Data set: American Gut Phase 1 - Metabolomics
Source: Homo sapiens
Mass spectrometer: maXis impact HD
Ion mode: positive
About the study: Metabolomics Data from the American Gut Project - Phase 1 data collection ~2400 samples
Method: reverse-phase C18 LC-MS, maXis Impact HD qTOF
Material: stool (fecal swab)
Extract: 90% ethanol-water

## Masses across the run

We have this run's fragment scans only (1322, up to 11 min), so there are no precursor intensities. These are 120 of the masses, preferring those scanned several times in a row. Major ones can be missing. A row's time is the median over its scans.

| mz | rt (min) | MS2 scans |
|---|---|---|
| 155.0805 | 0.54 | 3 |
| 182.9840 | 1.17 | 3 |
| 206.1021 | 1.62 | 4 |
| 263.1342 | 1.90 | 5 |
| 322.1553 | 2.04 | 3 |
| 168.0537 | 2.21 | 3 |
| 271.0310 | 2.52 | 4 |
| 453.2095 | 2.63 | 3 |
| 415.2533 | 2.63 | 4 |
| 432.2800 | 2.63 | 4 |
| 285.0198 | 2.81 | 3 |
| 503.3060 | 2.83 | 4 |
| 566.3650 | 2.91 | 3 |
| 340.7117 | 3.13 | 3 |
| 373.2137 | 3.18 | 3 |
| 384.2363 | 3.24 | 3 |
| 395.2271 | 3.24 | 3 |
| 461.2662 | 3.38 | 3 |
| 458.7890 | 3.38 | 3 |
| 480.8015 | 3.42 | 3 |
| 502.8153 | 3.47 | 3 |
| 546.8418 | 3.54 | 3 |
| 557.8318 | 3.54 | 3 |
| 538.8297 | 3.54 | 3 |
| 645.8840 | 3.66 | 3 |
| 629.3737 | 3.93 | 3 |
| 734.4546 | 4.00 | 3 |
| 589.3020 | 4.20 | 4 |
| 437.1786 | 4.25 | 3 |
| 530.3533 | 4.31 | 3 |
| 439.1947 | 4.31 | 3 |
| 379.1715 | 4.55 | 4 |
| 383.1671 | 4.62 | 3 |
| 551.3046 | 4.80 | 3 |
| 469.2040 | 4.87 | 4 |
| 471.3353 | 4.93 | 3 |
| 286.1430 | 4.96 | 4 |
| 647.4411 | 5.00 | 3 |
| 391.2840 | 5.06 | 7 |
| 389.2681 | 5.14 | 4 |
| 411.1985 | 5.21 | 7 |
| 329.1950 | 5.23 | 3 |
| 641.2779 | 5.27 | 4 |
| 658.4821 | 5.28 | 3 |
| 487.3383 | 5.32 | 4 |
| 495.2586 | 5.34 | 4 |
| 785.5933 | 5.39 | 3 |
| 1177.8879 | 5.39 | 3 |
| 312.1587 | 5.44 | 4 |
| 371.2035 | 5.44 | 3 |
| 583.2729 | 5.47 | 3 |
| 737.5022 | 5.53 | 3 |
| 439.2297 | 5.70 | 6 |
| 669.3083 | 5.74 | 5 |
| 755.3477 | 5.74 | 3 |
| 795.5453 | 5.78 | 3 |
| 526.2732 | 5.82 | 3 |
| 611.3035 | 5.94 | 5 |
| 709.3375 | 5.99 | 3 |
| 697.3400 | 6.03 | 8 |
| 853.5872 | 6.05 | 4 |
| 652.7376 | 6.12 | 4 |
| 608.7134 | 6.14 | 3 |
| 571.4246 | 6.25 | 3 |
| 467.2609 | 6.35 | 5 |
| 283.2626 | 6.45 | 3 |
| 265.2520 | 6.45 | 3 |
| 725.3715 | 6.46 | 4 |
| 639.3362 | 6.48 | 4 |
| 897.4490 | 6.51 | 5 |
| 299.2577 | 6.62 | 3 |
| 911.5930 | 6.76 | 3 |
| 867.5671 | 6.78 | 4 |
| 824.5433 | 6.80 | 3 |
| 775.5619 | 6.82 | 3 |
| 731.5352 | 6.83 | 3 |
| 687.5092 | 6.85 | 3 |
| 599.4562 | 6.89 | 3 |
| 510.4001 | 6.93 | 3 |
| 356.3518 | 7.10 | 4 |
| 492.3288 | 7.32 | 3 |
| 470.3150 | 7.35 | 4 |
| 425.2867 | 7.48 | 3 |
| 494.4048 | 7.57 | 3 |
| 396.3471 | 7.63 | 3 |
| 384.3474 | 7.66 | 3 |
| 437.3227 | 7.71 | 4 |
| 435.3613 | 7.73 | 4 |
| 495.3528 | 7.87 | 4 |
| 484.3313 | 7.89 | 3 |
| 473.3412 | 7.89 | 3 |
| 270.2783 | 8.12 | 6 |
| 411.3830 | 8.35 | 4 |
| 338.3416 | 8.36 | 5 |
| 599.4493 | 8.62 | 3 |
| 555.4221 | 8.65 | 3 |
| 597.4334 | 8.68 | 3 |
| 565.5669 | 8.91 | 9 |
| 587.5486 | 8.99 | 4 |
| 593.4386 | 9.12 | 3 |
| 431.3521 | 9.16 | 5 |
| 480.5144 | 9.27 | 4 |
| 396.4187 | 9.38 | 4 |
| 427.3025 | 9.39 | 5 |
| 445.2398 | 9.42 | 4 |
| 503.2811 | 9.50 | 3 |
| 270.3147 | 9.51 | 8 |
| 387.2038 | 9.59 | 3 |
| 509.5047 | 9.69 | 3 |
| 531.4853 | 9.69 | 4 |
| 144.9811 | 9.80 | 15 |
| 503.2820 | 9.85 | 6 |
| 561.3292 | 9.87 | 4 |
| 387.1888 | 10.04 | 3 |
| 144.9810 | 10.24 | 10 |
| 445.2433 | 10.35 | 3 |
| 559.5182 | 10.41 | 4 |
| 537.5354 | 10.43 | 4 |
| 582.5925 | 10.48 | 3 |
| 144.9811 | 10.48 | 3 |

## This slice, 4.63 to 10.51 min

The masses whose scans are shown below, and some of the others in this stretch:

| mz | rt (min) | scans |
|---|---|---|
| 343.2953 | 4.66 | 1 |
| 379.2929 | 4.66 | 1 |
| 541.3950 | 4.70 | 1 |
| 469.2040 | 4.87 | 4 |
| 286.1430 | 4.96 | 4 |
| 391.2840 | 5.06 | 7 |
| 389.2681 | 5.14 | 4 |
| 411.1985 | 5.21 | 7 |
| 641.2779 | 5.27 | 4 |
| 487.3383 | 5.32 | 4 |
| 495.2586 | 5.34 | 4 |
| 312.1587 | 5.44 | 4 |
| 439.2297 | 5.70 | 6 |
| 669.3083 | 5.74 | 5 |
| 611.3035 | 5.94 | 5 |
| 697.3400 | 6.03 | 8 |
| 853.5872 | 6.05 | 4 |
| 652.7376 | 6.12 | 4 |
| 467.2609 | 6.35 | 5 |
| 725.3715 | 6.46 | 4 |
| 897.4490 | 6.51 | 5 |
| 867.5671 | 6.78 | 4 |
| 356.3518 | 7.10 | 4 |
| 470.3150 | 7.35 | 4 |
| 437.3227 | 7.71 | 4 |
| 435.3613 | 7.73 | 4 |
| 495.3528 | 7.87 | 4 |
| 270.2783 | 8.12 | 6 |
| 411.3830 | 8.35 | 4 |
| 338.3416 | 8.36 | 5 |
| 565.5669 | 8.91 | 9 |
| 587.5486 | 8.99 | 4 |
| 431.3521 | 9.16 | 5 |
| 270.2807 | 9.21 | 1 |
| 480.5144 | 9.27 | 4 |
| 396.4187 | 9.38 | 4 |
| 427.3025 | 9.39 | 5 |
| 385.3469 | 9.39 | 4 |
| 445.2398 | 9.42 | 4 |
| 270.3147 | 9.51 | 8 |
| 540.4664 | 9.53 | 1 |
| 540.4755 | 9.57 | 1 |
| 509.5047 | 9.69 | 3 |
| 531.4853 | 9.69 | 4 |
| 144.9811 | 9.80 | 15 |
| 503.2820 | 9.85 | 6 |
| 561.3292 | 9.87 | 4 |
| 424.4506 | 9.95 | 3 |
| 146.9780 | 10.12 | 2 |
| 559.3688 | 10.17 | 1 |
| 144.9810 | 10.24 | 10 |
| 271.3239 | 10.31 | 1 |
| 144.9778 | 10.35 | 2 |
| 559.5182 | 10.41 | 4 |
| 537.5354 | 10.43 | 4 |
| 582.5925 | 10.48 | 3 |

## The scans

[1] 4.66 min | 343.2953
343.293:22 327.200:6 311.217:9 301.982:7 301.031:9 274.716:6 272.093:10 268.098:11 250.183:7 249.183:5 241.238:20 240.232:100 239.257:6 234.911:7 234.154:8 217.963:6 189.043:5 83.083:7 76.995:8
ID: Composition C19H39N2O3+; not identified further. Class: Carboxylic acids and derivatives. This scan alone may not settle the call.
Annotated peaks:
  240.232 = C15H30NO+ (C4H9NO2 lost)
  343.293 = precursor

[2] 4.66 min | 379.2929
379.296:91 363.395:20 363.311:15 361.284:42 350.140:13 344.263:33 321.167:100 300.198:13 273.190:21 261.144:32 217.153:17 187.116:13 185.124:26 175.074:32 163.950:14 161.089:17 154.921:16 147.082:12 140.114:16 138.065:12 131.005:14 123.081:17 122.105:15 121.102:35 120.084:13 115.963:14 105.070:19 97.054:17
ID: Best ion formula, uncertain: C22H39N2O3+. This scan alone may not settle the call. Much of the strong signal is not assigned to this ion.

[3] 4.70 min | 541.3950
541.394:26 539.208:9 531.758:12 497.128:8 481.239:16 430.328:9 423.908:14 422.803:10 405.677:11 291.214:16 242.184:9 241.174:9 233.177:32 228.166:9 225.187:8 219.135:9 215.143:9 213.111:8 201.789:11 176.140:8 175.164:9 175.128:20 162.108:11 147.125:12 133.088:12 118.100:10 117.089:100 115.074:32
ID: Composition C27H57O10+; not identified further. Much of the strong signal is not assigned to this ion.

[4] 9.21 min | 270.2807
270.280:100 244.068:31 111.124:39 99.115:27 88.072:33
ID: Best ion formula, uncertain: C17H36NO+. This scan alone may not settle the call.

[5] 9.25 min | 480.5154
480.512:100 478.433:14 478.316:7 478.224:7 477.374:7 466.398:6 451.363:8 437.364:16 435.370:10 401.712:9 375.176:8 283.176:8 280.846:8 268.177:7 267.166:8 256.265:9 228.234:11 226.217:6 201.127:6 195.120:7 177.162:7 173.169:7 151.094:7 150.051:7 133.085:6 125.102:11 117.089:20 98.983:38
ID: Best ion formula, uncertain: C32H66NO+. This scan alone may not settle the call.

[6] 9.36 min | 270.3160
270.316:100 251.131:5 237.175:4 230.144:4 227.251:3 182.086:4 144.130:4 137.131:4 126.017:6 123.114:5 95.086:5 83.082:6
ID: Best ion formula, uncertain: C18H40N+.

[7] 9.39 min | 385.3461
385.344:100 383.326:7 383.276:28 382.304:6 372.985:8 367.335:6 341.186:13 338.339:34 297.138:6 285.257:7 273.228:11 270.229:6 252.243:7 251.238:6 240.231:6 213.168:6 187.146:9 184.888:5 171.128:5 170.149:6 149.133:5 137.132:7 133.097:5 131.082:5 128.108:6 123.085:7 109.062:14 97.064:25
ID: Best ion formula, uncertain: C27H45O+.

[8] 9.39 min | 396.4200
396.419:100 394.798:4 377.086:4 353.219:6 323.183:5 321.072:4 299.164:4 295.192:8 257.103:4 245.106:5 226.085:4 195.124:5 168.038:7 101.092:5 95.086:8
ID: Best ion formula, uncertain: C26H54NO+. This scan alone may not settle the call.

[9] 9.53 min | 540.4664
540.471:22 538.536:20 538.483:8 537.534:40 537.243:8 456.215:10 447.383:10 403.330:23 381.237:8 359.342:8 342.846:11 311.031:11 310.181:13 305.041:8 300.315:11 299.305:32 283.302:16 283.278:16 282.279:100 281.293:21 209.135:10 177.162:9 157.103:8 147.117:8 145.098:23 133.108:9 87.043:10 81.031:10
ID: Small ions: 147.117 C11H15+.

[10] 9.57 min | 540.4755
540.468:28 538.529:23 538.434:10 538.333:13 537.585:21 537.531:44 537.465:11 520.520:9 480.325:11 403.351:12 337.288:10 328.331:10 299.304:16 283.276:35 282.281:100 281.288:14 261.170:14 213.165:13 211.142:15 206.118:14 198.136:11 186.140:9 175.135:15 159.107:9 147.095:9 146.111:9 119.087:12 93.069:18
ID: Small ions: 93.069 C7H9+.

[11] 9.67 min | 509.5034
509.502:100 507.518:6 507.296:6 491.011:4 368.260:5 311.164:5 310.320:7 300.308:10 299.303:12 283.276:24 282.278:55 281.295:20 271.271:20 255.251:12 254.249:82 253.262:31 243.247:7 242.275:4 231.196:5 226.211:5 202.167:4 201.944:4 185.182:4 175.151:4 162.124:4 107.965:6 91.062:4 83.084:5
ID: Best ion formula, uncertain: C32H65N2O2+. This scan alone may not settle the call.
Chance of each structure for C32H64N2O2 [M+H]+:
  11% N-[2-(tetradecanoylamino)ethyl]hexadecanamide, CCCCCCCCCCCCCCCC(=O)NCCNC(=O)CCCCCCCCCCCCC
  3% N-[4-(tetradecanoylamino)butyl]tetradecanamide, CCCCCCCCCCCCCC(=O)NCCCCNC(=O)CCCCCCCCCCCCC
  86% other
Annotated peaks:
  253.262 = C16H33N2+
  254.249 = C16H32NO+
  281.295 = C18H37N2+
  282.278 = C18H36NO+
  509.502 = precursor

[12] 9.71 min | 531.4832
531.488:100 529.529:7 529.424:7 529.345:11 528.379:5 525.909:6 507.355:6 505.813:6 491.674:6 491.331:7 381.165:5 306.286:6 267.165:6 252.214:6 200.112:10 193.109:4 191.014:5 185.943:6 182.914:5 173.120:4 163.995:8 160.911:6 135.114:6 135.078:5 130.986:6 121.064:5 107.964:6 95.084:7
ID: Best ion formula, uncertain: C32H64N2NaO2+. This ion alone may not settle the call.

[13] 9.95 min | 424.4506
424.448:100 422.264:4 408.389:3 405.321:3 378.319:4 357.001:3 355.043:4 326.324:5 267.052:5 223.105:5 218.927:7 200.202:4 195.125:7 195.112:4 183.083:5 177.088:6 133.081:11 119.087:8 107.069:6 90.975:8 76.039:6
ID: Best ion formula, uncertain: C28H58NO+. This scan alone may not settle the call.

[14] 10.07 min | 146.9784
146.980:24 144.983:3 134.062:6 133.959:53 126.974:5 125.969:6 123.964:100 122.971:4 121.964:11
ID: Likely inorganic or metal-containing ion.

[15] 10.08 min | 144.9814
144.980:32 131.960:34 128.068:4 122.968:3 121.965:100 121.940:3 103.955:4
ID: Likely inorganic or metal-containing ion.

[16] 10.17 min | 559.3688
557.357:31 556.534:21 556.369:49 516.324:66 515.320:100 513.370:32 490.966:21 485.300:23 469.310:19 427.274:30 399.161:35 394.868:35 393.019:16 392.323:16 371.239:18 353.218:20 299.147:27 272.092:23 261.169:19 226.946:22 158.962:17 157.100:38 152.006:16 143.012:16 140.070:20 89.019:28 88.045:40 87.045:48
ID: Small ions: 157.100 C12H13+, 87.045 C4H7O2+.

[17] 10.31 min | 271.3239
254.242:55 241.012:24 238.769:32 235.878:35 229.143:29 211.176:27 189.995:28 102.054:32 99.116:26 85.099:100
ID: Unassigned.

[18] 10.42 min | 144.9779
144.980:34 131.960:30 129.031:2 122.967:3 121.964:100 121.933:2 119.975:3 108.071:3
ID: Likely inorganic or metal-containing ion.

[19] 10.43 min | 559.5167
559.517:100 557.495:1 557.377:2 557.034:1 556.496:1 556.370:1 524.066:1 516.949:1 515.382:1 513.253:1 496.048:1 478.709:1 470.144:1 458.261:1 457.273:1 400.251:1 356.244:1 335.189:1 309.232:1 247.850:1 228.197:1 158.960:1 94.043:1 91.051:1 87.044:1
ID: Best ion formula, uncertain: C34H68N2NaO2+. This ion alone may not settle the call.

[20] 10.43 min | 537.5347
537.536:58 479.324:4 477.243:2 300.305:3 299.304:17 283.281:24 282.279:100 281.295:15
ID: [M+H]+ of C34H68N2O2; a weak lead is N-[2-(hexadecanoylamino)ethyl]hexadecanamide, CCCCCCCCCCCCCCCC(=O)NCCNC(=O)CCCCCCCCCCCCCCC or something close to it. Class: Fatty Acyls. This scan alone may not settle the call.
Annotated peaks:
  281.295 = C18H37N2+
  282.279 = C18H36NO+
  299.304 = C18H39N2O+
  537.536 = precursor

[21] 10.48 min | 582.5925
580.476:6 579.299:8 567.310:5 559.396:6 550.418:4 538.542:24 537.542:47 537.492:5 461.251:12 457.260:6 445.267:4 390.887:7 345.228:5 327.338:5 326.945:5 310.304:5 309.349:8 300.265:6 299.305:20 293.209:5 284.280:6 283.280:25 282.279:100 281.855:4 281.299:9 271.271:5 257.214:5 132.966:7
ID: [M+NH4]+ of C36H72N2O2; a weak lead is N-[2-(hexadecanoylamino)ethyl]octadecanamide, CCCCCCCCCCCCCCCCCC(=O)NCCNC(=O)CCCCCCCCCCCCCCC or something close to it. This scan alone may not settle the call.
Annotated peaks:
  282.279 = C18H36NO+
  299.305 = C18H39N2O+
  300.265 = C16H34N3O2+
  309.349 = C22H45+
  327.338 = C20H43N2O+

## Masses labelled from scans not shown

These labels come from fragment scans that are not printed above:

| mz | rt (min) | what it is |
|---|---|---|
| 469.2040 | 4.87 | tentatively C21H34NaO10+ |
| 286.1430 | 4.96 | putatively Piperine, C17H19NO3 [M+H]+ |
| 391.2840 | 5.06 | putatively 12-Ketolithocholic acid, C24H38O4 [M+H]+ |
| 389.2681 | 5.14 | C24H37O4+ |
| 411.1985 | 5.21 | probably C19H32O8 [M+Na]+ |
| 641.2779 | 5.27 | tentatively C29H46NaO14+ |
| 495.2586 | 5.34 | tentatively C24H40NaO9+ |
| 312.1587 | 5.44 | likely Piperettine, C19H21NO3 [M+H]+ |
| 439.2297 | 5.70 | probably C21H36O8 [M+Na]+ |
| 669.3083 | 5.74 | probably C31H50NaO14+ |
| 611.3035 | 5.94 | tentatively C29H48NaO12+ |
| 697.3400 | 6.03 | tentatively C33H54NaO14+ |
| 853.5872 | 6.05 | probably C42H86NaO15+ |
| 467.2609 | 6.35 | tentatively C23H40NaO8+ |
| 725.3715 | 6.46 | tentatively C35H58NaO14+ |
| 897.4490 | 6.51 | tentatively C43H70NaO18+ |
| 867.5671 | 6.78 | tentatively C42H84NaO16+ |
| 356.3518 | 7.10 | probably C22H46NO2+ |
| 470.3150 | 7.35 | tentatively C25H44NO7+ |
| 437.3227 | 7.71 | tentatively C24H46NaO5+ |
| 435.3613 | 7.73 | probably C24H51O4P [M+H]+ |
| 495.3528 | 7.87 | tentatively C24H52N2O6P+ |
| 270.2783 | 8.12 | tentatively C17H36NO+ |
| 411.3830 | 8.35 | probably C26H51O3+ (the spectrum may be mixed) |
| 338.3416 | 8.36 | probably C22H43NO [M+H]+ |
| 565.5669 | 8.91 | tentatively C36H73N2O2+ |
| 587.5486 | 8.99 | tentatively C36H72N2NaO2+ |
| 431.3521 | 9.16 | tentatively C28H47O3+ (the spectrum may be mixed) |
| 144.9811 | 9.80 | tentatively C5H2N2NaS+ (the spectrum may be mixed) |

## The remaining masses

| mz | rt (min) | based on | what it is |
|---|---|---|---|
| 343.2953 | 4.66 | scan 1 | probably C19H39N2O3+ |
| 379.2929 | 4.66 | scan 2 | tentatively C22H39N2O3+ (the spectrum may be mixed) |
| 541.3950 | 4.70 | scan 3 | probably C27H57O10+ (the spectrum may be mixed) |
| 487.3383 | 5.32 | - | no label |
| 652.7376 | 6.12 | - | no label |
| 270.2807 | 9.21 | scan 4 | tentatively C17H36NO+ |
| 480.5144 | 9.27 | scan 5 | tentatively C32H66NO+ |
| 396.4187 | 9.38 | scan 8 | tentatively C26H54NO+ |
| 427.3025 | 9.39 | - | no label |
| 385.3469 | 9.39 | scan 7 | tentatively C27H45O+ |
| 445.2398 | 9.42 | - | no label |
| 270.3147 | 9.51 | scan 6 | tentatively C18H40N+ |
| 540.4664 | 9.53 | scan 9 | no label |
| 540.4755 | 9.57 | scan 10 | no label |
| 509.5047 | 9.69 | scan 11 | tentatively C32H65N2O2+ |
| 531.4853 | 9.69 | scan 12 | tentatively C32H64N2NaO2+ |
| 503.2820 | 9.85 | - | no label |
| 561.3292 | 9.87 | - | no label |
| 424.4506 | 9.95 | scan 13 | tentatively C28H58NO+ |
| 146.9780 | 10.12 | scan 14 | probably an inorganic or metal-containing ion |
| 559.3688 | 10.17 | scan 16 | no label |
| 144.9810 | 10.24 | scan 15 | probably an inorganic or metal-containing ion |
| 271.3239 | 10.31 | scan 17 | no label |
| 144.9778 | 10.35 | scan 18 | probably an inorganic or metal-containing ion |
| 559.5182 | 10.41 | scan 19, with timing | probably [M+Na]+ of the molecule that gives 537.5354 (tentatively N-[2-(hexadecanoylamino)ethyl]hexadecanamide or an isomer), usually a lab contaminant |
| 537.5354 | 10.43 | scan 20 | tentatively N-[2-(hexadecanoylamino)ethyl]hexadecanamide or an isomer, C34H68N2O2 [M+H]+, usually a lab contaminant |
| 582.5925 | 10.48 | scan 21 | tentatively N-[2-(hexadecanoylamino)ethyl]octadecanamide or an isomer, C36H72N2O2 [M+NH4]+, usually a lab contaminant |

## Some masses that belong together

- At 10.43 min, 2 masses probably come from one molecule, tentatively N-[2-(hexadecanoylamino)ethyl]hexadecanamide or an isomer (C34H68N2O2), usually a lab contaminant: 537.5354 [M+H]+ and 559.5182 [M+Na]+.